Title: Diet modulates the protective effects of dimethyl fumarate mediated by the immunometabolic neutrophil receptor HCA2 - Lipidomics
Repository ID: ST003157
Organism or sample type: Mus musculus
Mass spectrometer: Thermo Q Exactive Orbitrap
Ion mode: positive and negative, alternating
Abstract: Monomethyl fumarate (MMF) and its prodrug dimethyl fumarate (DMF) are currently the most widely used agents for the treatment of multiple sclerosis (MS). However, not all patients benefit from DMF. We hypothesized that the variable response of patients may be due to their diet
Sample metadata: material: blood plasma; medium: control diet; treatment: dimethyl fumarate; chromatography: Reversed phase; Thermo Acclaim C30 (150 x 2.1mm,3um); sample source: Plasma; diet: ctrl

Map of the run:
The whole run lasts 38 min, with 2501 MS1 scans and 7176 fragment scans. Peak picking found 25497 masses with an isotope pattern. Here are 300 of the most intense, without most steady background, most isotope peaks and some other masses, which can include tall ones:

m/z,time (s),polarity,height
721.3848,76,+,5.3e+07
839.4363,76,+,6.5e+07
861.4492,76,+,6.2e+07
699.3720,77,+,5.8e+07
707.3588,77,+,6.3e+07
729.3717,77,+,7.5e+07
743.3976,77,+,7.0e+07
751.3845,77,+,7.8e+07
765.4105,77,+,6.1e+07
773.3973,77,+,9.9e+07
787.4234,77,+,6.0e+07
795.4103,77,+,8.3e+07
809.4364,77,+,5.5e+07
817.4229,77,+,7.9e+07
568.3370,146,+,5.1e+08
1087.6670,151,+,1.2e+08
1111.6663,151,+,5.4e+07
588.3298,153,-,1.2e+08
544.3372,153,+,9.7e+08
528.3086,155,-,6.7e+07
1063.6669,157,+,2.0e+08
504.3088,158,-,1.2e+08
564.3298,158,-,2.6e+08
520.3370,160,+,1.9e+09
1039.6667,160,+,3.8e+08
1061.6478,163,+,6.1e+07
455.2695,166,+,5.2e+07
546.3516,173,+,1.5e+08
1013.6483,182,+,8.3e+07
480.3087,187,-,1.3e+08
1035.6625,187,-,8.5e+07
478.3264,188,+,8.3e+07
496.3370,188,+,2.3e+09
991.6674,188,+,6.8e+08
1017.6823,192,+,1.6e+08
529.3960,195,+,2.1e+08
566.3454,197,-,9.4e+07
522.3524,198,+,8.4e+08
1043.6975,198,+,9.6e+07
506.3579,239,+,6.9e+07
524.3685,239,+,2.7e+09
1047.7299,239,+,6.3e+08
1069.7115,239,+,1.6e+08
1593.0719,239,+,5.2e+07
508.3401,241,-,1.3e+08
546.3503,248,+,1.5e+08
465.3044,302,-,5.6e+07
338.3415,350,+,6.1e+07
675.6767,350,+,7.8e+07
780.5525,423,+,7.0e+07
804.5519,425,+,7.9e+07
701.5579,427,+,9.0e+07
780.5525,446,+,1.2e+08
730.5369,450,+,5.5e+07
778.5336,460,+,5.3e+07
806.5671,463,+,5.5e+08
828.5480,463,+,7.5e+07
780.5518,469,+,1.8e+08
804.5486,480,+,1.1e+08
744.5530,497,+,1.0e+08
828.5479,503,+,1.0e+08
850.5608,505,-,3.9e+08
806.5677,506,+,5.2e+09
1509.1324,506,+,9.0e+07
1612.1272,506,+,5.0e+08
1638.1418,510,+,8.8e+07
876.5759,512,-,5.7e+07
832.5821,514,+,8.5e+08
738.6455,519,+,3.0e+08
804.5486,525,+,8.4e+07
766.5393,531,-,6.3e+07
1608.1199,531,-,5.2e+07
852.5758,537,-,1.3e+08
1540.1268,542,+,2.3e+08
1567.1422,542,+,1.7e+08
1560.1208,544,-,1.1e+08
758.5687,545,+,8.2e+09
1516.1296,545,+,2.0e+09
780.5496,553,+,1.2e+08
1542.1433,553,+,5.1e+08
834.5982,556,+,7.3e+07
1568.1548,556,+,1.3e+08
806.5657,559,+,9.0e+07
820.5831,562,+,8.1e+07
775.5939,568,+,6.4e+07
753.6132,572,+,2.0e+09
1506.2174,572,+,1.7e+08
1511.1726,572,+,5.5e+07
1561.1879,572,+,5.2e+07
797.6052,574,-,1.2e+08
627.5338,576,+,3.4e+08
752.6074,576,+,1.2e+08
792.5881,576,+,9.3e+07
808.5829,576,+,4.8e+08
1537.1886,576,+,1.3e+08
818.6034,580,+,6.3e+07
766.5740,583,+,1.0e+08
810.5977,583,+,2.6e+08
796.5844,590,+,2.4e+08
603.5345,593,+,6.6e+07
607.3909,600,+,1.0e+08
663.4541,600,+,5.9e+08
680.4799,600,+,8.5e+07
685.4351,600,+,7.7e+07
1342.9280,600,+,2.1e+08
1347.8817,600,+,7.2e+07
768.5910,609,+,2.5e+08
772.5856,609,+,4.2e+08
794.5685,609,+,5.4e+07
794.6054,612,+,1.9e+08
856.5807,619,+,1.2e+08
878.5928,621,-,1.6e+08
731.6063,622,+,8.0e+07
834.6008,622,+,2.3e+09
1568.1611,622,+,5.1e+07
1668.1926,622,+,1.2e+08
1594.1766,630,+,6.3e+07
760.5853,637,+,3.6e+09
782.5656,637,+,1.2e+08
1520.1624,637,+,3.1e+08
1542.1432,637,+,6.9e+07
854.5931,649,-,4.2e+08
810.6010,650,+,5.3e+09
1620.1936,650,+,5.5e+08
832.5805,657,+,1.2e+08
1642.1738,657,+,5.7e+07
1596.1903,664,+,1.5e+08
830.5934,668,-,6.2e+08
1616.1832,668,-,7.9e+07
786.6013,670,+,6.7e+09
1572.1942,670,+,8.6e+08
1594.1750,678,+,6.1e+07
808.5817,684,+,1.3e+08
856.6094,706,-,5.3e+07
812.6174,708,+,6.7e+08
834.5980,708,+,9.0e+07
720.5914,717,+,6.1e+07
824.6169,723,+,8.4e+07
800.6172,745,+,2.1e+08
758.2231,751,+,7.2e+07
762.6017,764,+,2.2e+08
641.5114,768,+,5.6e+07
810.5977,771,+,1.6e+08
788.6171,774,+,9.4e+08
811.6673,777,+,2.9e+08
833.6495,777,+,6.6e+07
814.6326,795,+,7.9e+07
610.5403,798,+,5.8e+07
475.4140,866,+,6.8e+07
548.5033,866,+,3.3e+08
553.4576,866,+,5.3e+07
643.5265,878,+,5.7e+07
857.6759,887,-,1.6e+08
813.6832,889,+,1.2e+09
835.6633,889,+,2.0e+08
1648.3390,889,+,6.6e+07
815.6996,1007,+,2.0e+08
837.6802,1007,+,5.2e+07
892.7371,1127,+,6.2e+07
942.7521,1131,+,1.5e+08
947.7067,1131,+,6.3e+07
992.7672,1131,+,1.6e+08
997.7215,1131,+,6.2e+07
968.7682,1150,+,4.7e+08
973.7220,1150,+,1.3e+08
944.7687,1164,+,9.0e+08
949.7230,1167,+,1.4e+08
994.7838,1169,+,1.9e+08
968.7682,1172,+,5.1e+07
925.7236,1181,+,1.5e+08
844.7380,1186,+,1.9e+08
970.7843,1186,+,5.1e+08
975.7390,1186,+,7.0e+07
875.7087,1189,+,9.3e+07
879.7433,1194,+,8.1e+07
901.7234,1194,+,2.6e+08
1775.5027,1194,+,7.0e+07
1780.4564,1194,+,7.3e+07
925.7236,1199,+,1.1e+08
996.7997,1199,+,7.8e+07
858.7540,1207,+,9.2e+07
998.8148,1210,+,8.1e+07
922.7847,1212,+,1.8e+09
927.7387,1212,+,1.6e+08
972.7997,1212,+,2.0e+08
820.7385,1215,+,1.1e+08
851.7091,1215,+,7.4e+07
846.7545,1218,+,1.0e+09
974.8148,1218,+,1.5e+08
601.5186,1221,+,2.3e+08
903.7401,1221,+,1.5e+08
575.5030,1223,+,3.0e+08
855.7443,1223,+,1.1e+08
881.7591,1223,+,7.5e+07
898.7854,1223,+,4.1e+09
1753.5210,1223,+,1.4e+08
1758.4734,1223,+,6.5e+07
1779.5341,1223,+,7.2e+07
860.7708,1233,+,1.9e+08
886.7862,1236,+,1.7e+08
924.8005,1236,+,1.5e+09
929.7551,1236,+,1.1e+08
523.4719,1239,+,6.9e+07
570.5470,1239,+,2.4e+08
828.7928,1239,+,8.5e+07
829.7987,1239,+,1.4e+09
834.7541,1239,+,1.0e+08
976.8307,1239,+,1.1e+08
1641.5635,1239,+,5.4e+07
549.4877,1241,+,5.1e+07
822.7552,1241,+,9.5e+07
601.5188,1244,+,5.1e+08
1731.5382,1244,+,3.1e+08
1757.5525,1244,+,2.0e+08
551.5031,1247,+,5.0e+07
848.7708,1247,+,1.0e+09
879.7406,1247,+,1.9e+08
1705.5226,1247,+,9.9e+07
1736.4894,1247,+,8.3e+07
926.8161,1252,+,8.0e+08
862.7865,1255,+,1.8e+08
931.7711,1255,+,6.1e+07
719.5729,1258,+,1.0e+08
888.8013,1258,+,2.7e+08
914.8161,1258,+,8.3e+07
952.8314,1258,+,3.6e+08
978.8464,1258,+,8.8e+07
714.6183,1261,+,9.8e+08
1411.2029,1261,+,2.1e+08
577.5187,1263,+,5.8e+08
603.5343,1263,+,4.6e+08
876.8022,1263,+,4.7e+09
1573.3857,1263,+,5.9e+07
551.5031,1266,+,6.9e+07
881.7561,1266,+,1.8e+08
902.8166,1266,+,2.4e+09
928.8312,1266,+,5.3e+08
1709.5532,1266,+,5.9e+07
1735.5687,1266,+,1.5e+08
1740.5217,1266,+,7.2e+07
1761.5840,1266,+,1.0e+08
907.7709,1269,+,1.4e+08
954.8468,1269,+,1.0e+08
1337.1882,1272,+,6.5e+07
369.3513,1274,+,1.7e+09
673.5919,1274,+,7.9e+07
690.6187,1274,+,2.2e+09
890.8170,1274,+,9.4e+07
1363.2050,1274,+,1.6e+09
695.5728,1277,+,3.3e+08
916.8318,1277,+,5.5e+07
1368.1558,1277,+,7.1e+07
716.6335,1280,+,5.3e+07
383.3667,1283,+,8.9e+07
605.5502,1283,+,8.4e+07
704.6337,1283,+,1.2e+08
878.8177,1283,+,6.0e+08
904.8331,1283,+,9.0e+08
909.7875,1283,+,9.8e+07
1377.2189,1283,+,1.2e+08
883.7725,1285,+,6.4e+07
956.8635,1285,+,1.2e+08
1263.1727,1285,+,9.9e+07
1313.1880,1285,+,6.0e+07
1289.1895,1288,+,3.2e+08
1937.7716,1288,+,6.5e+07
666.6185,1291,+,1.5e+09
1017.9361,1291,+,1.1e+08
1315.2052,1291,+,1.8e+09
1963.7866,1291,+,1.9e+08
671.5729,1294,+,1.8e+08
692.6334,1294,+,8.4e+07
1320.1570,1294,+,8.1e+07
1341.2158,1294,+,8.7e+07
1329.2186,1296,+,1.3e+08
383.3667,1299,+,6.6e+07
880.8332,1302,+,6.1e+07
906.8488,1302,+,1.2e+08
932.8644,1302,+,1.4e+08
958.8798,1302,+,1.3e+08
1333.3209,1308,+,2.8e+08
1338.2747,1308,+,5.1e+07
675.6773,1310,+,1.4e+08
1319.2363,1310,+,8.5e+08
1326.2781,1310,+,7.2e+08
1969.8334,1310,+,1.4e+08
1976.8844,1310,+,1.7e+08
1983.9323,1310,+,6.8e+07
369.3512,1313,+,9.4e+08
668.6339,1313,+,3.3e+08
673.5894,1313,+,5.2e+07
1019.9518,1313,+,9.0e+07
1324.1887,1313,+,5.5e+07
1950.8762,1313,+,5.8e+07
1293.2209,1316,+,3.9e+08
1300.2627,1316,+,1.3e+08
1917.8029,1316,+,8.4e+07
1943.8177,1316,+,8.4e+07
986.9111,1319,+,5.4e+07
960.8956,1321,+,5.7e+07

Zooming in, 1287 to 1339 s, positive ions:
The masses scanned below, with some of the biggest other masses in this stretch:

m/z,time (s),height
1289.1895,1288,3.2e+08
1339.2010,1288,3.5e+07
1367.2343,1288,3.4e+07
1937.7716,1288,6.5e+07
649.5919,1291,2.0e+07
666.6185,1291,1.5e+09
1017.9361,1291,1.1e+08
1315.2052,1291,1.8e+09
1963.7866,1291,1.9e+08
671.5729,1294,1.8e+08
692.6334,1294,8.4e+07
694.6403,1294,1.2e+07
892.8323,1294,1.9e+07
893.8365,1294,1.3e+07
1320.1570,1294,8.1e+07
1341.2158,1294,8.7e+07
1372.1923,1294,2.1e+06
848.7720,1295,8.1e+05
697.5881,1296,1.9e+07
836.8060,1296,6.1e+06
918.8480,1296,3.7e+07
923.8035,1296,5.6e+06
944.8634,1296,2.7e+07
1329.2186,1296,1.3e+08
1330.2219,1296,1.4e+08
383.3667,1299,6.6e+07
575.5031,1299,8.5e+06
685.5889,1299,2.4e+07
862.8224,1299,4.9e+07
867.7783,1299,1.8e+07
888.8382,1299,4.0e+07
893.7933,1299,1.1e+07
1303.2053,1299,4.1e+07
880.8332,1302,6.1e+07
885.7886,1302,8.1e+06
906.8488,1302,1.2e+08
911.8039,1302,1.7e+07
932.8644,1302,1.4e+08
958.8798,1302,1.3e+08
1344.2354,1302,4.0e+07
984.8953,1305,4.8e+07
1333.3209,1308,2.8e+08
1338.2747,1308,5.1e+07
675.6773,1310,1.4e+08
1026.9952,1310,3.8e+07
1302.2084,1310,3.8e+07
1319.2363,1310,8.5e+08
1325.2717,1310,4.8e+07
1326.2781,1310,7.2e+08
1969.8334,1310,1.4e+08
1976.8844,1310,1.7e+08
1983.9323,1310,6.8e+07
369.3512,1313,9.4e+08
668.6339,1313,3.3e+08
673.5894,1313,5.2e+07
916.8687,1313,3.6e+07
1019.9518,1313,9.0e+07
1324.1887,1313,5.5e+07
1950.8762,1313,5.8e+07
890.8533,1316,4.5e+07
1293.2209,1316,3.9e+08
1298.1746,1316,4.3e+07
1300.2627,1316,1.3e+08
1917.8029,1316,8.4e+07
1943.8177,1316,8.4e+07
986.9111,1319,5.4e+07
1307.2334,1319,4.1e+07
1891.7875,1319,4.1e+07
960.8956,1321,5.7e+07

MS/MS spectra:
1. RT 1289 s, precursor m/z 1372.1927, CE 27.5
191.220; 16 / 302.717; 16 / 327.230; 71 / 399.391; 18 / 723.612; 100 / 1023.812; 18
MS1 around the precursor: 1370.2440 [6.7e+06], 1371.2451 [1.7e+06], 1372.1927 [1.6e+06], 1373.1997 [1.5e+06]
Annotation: Ion formula probably C94H156NaO4+. Another ion of the same compound would help confirm this. Some main peaks are unassigned, so the spectrum may be mixed.

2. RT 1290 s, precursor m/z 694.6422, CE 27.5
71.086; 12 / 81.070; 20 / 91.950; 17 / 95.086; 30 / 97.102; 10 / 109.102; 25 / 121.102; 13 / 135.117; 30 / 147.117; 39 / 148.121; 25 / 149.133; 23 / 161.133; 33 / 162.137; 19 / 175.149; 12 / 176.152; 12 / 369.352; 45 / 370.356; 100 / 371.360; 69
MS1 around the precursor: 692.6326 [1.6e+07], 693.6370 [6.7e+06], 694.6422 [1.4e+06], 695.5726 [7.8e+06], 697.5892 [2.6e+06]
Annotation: Ion formula probably C47H82NO2+. What was isolated is the M+2 isotope of that ion. Confidence 0.51.

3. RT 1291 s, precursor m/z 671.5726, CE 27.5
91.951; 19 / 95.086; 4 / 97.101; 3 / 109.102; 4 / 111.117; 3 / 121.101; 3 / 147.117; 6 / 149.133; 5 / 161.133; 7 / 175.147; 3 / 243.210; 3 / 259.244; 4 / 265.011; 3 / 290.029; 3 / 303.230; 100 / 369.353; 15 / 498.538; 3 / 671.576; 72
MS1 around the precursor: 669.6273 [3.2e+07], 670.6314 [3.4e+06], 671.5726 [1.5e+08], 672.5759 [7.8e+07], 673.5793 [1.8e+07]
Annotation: Tentatively the lipid CE 18:2 (C45H76O2, [M+Na]+). Confidence 0.56.
Assigned peaks: 109.102 C8H13+; 147.117 C11H15+; 149.133 C11H17+; 161.133 C12H17+; 259.244 C19H31+; 303.230 C18H32NaO2+; 671.576 precursor

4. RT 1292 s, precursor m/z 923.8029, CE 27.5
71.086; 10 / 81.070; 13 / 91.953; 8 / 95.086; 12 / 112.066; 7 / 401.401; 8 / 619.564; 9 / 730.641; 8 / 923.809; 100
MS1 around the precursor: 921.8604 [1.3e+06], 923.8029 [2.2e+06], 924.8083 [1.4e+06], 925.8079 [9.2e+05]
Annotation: Ion formula probably C58H108NaO6+.
Assigned peaks: 71.086 C5H11+; 81.070 C6H9+; 95.086 C7H11+; 401.401 C25H53O3+; 923.809 precursor

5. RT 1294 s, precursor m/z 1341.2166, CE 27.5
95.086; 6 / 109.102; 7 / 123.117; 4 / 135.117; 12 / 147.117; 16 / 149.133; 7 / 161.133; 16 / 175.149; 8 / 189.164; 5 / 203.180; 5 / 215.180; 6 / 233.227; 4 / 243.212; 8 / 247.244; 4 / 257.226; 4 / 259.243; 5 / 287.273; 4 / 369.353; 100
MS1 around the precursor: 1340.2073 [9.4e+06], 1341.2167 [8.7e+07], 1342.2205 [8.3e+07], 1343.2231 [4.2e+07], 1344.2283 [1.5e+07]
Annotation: Low-mass fragments fit 161.133 C12H17+, 149.133 C11H17+, 147.117 C11H15+, 135.117 C10H15+, 109.102 C8H13+, 95.086 C7H11+. No confident formula. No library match.

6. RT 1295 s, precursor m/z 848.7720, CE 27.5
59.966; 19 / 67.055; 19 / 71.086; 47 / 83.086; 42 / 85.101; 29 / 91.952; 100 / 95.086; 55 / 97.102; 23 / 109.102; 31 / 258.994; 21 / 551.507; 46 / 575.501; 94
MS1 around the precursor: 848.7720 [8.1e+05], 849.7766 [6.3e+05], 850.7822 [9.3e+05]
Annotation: triacylglycerol; TG 50:2; C53H98O6; [M+NH4]+. Sum composition; the individual chains are not resolved.
Assigned peaks: 67.055 C5H7+; 71.086 C5H11+; 83.086 C6H11+; 85.101 C6H13+; 95.086 C7H11+; 97.102 C7H13+; 109.102 C8H13+; 551.507 C35H67O4+; 575.501 C37H67O4+

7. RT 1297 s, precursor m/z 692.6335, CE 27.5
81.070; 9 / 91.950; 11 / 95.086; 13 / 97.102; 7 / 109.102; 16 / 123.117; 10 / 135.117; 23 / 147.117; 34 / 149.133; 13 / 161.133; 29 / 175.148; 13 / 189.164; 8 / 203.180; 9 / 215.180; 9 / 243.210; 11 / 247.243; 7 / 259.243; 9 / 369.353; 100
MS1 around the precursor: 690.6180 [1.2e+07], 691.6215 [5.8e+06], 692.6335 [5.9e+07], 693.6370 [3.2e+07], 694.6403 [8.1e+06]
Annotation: cholesteryl ester; CE 20:3; C47H78O2; [M+NH4]+.
Assigned peaks: 81.070 C6H9+; 95.086 C7H11+; 97.102 C7H13+; 109.102 C8H13+; 123.117 C9H15+; 135.117 C10H15+; 147.117 C11H15+; 149.133 C11H17+; 161.133 C12H17+; 175.148 C13H19+; 189.164 C14H21+; 203.180 C15H23+; 215.180 C16H23+; 243.210 C18H27+; 247.243 C18H31+; 259.243 C19H31+; 369.353 C27H45+

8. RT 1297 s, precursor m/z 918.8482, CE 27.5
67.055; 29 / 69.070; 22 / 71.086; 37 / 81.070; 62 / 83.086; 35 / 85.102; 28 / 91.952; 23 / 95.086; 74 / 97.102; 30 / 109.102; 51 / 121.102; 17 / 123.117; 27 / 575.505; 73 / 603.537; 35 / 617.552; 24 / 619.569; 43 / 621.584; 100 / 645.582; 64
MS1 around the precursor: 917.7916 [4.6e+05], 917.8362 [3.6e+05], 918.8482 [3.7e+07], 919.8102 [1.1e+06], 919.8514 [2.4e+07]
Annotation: Level 3: TG 55:2 | C58H108O6 | [M+NH4]+. Only the total of carbons and double bonds is known.
Assigned peaks: 67.055 C5H7+; 69.070 C5H9+; 71.086 C5H11+; 81.070 C6H9+; 83.086 C6H11+; 85.102 C6H13+; 95.086 C7H11+; 97.102 C7H13+; 109.102 C8H13+; 121.102 C9H13+; 123.117 C9H15+; 575.505 C37H67O4+; 603.537 C39H71O4+; 617.552 C40H73O4+; 619.569 C40H75O4+; 621.584 C40H77O4+; 645.582 C42H77O4+

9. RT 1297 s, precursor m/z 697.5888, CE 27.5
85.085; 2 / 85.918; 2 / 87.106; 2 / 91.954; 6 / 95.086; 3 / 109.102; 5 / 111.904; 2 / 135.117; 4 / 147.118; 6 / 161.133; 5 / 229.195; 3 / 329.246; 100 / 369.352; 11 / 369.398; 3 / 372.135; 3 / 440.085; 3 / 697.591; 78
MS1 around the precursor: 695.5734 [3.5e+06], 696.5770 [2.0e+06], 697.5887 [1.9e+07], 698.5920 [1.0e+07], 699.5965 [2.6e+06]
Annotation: Elutes with scan 7, and together they fit one molecule, C47H78O2, as [M+NH4]+ there and [M+Na]+ here. The ion is then C47H78NaO2+.
Assigned peaks: 109.102 C8H13+; 135.117 C10H15+; 147.118 C11H15+; 161.133 C12H17+; 697.591 precursor

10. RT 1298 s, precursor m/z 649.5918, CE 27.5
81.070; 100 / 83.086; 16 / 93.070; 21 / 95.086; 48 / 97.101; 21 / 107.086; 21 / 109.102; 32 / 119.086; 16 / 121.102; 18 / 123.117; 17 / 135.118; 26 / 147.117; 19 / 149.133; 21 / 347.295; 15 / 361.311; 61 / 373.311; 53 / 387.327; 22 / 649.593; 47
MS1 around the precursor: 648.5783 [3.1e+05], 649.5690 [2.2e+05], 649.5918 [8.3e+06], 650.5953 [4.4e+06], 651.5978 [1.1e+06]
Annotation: Appears at about the same time as scan 3, and together they fit one molecule, C45H76O2, as [M+Na]+ there and [M+H]+ here. Tentatively the lipid CE 18:2 (C45H76O2, [M+H]+). Confidence 0.53.
Assigned peaks: 81.070 C6H9+; 83.086 C6H11+; 93.070 C7H9+; 95.086 C7H11+; 97.101 C7H13+; 107.086 C8H11+; 109.102 C8H13+; 119.086 C9H11+; 121.102 C9H13+; 123.117 C9H15+; 135.118 C10H15+; 147.117 C11H15+; 149.133 C11H17+; 347.295 C23H39O2+; 361.311 C24H41O2+; 373.311 C25H41O2+; 387.327 C26H43O2+; 649.593 precursor

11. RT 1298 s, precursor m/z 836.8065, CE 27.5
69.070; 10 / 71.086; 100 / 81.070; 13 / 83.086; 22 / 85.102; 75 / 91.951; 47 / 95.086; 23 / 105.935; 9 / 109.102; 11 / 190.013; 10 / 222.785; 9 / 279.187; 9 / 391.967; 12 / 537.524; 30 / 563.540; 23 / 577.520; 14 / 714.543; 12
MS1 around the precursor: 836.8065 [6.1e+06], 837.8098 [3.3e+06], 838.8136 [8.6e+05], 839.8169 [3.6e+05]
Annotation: C53H106NO5+; most likely C53H102O5 as [M+NH4]+. No structure assigned. Confidence 0.93. Likely class: Glycerolipids.
Assigned peaks: 69.070 C5H9+; 71.086 C5H11+; 81.070 C6H9+; 83.086 C6H11+; 85.102 C6H13+; 95.086 C7H11+; 109.102 C8H13+; 537.524 C35H69O3+; 563.540 C37H71O3+

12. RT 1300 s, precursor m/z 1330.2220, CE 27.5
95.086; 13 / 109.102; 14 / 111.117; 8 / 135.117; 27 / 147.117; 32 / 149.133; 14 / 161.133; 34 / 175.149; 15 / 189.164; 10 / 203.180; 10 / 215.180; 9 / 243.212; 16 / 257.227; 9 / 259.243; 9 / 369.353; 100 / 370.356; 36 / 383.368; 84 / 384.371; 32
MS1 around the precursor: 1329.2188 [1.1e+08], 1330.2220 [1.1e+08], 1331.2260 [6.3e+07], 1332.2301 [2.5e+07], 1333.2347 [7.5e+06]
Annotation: Low-mass fragments fit 161.133 C12H17+, 149.133 C11H17+, 147.117 C11H15+, 135.117 C10H15+, 111.117 C8H15+, 109.102 C8H13+, 95.086 C7H11+. No confident formula. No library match.

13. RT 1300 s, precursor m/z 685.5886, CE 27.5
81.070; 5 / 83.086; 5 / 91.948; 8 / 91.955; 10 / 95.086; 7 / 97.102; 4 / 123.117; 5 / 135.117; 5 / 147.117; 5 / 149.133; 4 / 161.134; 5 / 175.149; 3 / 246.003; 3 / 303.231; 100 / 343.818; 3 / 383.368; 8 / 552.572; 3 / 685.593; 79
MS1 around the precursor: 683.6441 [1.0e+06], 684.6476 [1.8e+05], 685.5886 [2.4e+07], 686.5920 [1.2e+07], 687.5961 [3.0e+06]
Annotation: C46H78NaO2+; most likely C46H78O2 as [M+Na]+. No structure assigned. Confidence 0.98. Likely class: Steroids and steroid derivatives.
Assigned peaks: 81.070 C6H9+; 83.086 C6H11+; 95.086 C7H11+; 97.102 C7H13+; 123.117 C9H15+; 135.117 C10H15+; 147.117 C11H15+; 161.134 C12H17+; 685.593 precursor

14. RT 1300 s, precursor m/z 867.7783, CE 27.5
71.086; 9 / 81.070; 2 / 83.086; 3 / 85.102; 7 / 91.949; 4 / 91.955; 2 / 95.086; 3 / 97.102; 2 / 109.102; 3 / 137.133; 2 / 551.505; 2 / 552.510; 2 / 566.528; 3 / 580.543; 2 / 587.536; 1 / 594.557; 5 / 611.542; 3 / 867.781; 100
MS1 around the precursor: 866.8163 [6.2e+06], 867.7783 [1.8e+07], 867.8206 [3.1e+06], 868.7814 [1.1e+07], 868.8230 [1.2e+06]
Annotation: Ion formula probably C55H104NaO5+.
Assigned peaks: 71.086 C5H11+; 81.070 C6H9+; 83.086 C6H11+; 85.102 C6H13+; 95.086 C7H11+; 97.102 C7H13+; 109.102 C8H13+; 137.133 C10H17+; 587.536 C37H72NaO3+; 611.542 C39H72NaO3+; 867.781 precursor

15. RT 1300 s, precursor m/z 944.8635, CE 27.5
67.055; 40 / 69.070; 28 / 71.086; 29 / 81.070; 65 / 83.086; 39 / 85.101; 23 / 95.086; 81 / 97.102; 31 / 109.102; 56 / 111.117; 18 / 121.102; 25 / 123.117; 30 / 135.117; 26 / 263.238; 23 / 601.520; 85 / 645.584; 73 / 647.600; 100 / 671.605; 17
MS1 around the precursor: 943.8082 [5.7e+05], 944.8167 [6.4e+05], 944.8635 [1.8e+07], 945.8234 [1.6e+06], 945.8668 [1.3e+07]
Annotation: Level 3: TG 57:3 | C60H110O6 | [M+NH4]+.
Assigned peaks: 67.055 C5H7+; 69.070 C5H9+; 71.086 C5H11+; 81.070 C6H9+; 83.086 C6H11+; 85.101 C6H13+; 95.086 C7H11+; 97.102 C7H13+; 109.102 C8H13+; 111.117 C8H15+; 121.102 C9H13+; 123.117 C9H15+; 135.117 C10H15+; 263.238 C18H31O+; 601.520 C39H69O4+; 645.584 C42H77O4+; 647.600 C42H79O4+; 671.605 C44H79O4+

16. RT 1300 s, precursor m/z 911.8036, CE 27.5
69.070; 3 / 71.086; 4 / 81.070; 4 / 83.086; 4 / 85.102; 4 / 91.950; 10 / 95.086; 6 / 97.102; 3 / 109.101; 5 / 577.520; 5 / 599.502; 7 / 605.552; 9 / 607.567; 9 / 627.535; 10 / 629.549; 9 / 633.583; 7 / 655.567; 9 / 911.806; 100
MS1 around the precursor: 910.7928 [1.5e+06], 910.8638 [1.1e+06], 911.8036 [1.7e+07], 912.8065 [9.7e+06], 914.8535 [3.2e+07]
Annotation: Ion formula probably C59H107O6+.
Assigned peaks: 69.070 C5H9+; 71.086 C5H11+; 81.070 C6H9+; 83.086 C6H11+; 85.102 C6H13+; 95.086 C7H11+; 97.102 C7H13+; 109.101 C8H13+; 577.520 C37H69O4+; 599.502 C39H67O4+; 605.552 C39H73O4+; 607.567 C39H75O4+; 627.535 C41H71O4+; 629.549 C41H73O4+; 633.583 C41H77O4+; 655.567 C43H75O4+; 911.806 precursor

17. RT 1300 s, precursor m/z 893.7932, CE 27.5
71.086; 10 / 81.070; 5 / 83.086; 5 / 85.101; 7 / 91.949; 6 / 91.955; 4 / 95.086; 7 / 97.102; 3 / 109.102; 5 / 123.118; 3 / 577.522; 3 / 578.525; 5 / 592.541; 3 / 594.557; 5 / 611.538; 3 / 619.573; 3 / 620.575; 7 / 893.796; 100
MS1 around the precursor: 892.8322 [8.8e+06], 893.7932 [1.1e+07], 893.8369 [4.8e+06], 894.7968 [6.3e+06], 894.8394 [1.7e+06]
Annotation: Ion formula probably C57H106NaO5+. Confidence 0.50.
Assigned peaks: 71.086 C5H11+; 81.070 C6H9+; 83.086 C6H11+; 85.101 C6H13+; 95.086 C7H11+; 97.102 C7H13+; 109.102 C8H13+; 123.118 C9H15+; 619.573 C40H75O4+; 893.796 precursor

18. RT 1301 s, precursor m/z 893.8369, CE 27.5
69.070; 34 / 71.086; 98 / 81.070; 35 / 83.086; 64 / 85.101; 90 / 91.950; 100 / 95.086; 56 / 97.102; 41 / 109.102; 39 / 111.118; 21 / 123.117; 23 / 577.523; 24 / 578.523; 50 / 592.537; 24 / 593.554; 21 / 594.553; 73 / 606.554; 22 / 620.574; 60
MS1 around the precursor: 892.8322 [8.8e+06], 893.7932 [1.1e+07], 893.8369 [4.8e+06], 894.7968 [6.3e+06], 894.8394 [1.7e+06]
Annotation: Low-mass fragments fit 123.117 C9H15+, 111.118 C8H15+, 109.102 C8H13+, 97.102 C7H13+, 95.086 C7H11+, 85.101 C6H13+, 83.086 C6H11+, 81.070 C6H9+, 71.086 C5H11+, 69.070 C5H9+. No confident formula. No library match. The spectrum may be mixed.

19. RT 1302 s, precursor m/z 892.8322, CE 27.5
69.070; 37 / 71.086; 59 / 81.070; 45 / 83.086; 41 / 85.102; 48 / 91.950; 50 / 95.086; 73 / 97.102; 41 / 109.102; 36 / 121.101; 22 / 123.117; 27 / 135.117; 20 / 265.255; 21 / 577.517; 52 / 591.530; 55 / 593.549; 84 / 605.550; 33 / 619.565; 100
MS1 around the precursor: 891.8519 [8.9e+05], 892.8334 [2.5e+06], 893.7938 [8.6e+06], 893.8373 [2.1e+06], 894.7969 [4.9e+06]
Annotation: [M+NH4]+ of TG 53:1, C56H106O6 (rule-based lipid annotation).
Assigned peaks: 69.070 C5H9+; 71.086 C5H11+; 81.070 C6H9+; 83.086 C6H11+; 85.102 C6H13+; 95.086 C7H11+; 97.102 C7H13+; 109.102 C8H13+; 121.101 C9H13+; 123.117 C9H15+; 135.117 C10H15+; 265.255 C18H33O+; 577.517 C37H69O4+; 593.549 C38H73O4+; 605.550 C39H73O4+; 619.565 C40H75O4+

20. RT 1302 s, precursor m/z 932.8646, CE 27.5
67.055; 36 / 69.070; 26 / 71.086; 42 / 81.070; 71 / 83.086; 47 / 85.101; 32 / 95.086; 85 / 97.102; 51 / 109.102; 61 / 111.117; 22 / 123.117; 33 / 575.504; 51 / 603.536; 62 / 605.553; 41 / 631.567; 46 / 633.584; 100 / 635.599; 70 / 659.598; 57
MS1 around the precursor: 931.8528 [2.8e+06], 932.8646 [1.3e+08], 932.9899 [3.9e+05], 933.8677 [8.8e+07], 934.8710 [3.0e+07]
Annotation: [M+NH4]+ of TG 56:2, C59H110O6 (rule-based lipid annotation).
Assigned peaks: 67.055 C5H7+; 69.070 C5H9+; 71.086 C5H11+; 81.070 C6H9+; 83.086 C6H11+; 85.101 C6H13+; 95.086 C7H11+; 97.102 C7H13+; 109.102 C8H13+; 111.117 C8H15+; 123.117 C9H15+; 575.504 C37H67O4+; 603.536 C39H71O4+; 605.553 C39H73O4+; 631.567 C41H75O4+; 633.584 C41H77O4+; 635.599 C41H79O4+; 659.598 C43H79O4+

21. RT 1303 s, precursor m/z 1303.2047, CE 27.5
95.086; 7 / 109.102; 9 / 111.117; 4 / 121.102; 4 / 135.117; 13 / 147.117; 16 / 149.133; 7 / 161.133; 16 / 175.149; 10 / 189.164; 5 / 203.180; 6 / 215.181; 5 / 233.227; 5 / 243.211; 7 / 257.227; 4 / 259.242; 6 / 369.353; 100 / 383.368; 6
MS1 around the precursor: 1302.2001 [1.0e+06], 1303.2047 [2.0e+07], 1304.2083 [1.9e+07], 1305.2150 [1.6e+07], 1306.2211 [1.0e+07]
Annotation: Low-mass fragments fit 161.133 C12H17+, 149.133 C11H17+, 147.117 C11H15+, 135.117 C10H15+, 109.102 C8H13+, 95.086 C7H11+. No confident formula. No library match.

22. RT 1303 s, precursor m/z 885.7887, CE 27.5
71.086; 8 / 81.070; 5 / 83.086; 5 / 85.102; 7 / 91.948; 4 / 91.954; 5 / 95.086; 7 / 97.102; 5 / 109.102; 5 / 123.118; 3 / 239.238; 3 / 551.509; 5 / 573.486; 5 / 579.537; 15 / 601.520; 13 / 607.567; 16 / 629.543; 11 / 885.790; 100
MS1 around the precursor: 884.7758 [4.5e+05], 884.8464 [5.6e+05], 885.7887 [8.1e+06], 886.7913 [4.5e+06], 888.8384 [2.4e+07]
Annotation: Ion formula probably C55H106NaO6+.
Assigned peaks: 71.086 C5H11+; 81.070 C6H9+; 83.086 C6H11+; 85.102 C6H13+; 95.086 C7H11+; 97.102 C7H13+; 109.102 C8H13+; 123.118 C9H15+; 239.238 C16H31O+; 551.509 C35H67O4+; 573.486 C35H66NaO4+; 601.520 C37H70NaO4+; 885.790 precursor

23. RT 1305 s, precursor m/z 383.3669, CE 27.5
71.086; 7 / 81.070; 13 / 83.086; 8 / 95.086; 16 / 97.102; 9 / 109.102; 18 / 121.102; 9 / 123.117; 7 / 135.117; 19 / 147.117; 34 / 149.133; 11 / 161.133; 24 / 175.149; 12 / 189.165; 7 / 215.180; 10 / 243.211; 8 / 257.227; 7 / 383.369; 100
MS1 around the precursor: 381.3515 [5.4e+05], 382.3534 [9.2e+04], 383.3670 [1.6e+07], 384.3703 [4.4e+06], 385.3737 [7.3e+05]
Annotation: Composition C28H47+; not identified further. Confidence 1.00. Likely class: Steroids and steroid derivatives.
Assigned peaks: 71.086 C5H11+; 81.070 C6H9+; 83.086 C6H11+; 95.086 C7H11+; 97.102 C7H13+; 109.102 C8H13+; 121.102 C9H13+; 123.117 C9H15+; 135.117 C10H15+; 147.117 C11H15+; 149.133 C11H17+; 161.133 C12H17+; 175.149 C13H19+; 189.165 C14H21+; 215.180 C16H23+; 243.211 C18H27+; 257.227 C19H29+; 383.369 precursor

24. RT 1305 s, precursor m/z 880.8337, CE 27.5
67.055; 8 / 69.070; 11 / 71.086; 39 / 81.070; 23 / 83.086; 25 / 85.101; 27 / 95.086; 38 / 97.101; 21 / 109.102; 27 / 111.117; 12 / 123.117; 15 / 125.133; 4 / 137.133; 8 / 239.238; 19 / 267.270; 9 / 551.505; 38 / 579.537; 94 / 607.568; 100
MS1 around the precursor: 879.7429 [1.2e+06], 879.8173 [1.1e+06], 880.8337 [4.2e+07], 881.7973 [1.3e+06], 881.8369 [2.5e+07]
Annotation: Lipid: TG 52:0 (C55H106O6, [M+NH4]+). Only the total of carbons and double bonds is known.
Assigned peaks: 67.055 C5H7+; 69.070 C5H9+; 71.086 C5H11+; 81.070 C6H9+; 83.086 C6H11+; 85.101 C6H13+; 95.086 C7H11+; 97.101 C7H13+; 109.102 C8H13+; 111.117 C8H15+; 123.117 C9H15+; 125.133 C9H17+; 137.133 C10H17+; 239.238 C16H31O+; 267.270 C18H35O+; 551.505 C35H67O4+; 579.537 C37H71O4+; 607.568 C39H75O4+

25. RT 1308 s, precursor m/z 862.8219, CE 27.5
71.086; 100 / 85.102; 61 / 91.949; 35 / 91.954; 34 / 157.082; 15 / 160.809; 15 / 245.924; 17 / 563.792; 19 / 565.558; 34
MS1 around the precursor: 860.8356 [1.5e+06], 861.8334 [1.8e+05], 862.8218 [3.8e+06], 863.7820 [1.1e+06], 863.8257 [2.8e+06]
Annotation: Ion formula probably C55H108NO5+.
Assigned peaks: 71.086 C5H11+; 85.102 C6H13+; 565.558 C37H73O3+

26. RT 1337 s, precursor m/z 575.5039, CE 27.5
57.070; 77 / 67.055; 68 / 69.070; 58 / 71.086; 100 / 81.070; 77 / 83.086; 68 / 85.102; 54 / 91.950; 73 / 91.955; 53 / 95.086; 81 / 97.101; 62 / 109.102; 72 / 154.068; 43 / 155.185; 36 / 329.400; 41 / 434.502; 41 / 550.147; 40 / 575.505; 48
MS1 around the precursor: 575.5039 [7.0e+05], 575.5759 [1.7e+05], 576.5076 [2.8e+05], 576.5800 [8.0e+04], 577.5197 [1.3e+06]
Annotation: Ion formula probably C37H67O4+. This spectrum alone may not be enough to confirm it. Confidence 0.65.
Assigned peaks: 57.070 C4H9+; 67.055 C5H7+; 69.070 C5H9+; 71.086 C5H11+; 81.070 C6H9+; 83.086 C6H11+; 85.102 C6H13+; 95.086 C7H11+; 97.101 C7H13+; 109.102 C8H13+; 575.505 precursor

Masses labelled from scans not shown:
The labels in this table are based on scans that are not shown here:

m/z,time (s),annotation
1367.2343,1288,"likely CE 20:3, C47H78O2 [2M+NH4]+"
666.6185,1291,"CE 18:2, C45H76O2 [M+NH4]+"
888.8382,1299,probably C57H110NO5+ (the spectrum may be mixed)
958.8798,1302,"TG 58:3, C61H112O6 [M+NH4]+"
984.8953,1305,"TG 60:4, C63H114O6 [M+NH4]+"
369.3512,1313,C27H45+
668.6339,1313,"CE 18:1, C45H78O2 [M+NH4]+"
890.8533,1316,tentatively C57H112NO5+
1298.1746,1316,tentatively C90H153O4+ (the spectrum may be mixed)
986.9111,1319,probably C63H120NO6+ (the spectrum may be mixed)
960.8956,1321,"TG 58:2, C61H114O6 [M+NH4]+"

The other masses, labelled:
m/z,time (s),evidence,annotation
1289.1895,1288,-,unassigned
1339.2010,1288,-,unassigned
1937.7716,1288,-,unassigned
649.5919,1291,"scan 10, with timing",probably [M+H]+ of the molecule that gives 666.6185 (CE 18:2)
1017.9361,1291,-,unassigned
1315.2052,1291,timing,probably [2M+NH4]+ of the molecule that gives 666.6185 (CE 18:2)
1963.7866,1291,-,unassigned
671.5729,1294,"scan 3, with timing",probably [M+Na]+ of the molecule that gives 666.6185 (CE 18:2)
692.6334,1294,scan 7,"CE 20:3, C47H78O2 [M+NH4]+"
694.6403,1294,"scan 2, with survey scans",probably an isotope peak of 692.6334
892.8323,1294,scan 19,"TG 53:1, C56H106O6 [M+NH4]+"
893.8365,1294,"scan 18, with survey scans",probably an isotope peak of 892.8323
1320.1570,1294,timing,probably [2M+Na]+ of the molecule that gives 666.6185 (CE 18:2)
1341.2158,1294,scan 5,unassigned
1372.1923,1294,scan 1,tentatively C94H156NaO4+ (the spectrum may be mixed)
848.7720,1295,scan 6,"TG 50:2, C53H98O6 [M+NH4]+"
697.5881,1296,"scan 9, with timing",probably [M+Na]+ of the molecule that gives 692.6334 (CE 20:3)
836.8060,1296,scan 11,probably C53H102O5 [M+NH4]+
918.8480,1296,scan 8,"TG 55:2, C58H108O6 [M+NH4]+"
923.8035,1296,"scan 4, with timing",probably [M+Na]+ of the molecule that gives 918.8480 (TG 55:2)
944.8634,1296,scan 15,"TG 57:3, C60H110O6 [M+NH4]+"
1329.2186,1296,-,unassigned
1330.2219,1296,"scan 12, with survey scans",probably an isotope peak of 1329.2186
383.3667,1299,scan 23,C28H47+
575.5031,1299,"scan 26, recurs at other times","tentatively C37H67O4+ (perhaps background, or a peak's tail)"
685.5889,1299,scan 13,probably C46H78O2 [M+Na]+
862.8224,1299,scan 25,tentatively C55H108NO5+
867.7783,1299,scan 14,tentatively C55H104NaO5+
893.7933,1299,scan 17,tentatively C57H106NaO5+
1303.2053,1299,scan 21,unassigned
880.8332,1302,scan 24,"TG 52:0, C55H106O6 [M+NH4]+"
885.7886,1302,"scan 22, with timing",probably [M+Na]+ of the molecule that gives 880.8332 (TG 52:0)
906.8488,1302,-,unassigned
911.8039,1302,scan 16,tentatively C59H107O6+
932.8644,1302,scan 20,"TG 56:2, C59H110O6 [M+NH4]+"
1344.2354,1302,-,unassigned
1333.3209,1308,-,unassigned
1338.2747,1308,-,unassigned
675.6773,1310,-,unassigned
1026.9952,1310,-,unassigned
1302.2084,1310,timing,probably [2M+H]+ of the molecule that gives 668.6339 (CE 18:1)
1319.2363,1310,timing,probably [2M+NH4]+ of the molecule that gives 668.6339 (CE 18:1)
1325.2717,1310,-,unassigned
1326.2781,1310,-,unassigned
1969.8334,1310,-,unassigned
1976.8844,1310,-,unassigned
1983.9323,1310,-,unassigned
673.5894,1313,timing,probably [M+Na]+ of the molecule that gives 668.6339 (CE 18:1)
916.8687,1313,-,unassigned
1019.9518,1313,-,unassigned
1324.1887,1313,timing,probably [2M+Na]+ of the molecule that gives 668.6339 (CE 18:1)
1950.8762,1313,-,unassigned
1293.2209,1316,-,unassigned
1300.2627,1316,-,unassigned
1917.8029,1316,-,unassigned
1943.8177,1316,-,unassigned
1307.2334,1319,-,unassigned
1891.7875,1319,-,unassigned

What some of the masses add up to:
- At 1291 s, 5 masses probably come from one molecule, CE 18:2 (C45H76O2): 666.6185 [M+NH4]+, 649.5919 [M+H]+, 671.5729 [M+Na]+, 1320.1570 [2M+Na]+ and 1315.2052 [2M+NH4]+.
- At 1294 s, 2 masses probably come from one molecule, CE 20:3 (C47H78O2): 692.6334 [M+NH4]+ and 697.5881 [M+Na]+.
- At 1296 s, 2 masses probably come from one molecule, TG 55:2 (C58H108O6): 918.8480 [M+NH4]+ and 923.8035 [M+Na]+.
- At 1302 s, 2 masses probably come from one molecule, TG 52:0 (C55H106O6): 880.8332 [M+NH4]+ and 885.7886 [M+Na]+.
- At 1313 s, 5 masses probably come from one molecule, CE 18:1 (C45H78O2): 668.6339 [M+NH4]+, 673.5894 [M+Na]+, 1302.2084 [2M+H]+, 1324.1887 [2M+Na]+ and 1319.2363 [2M+NH4]+.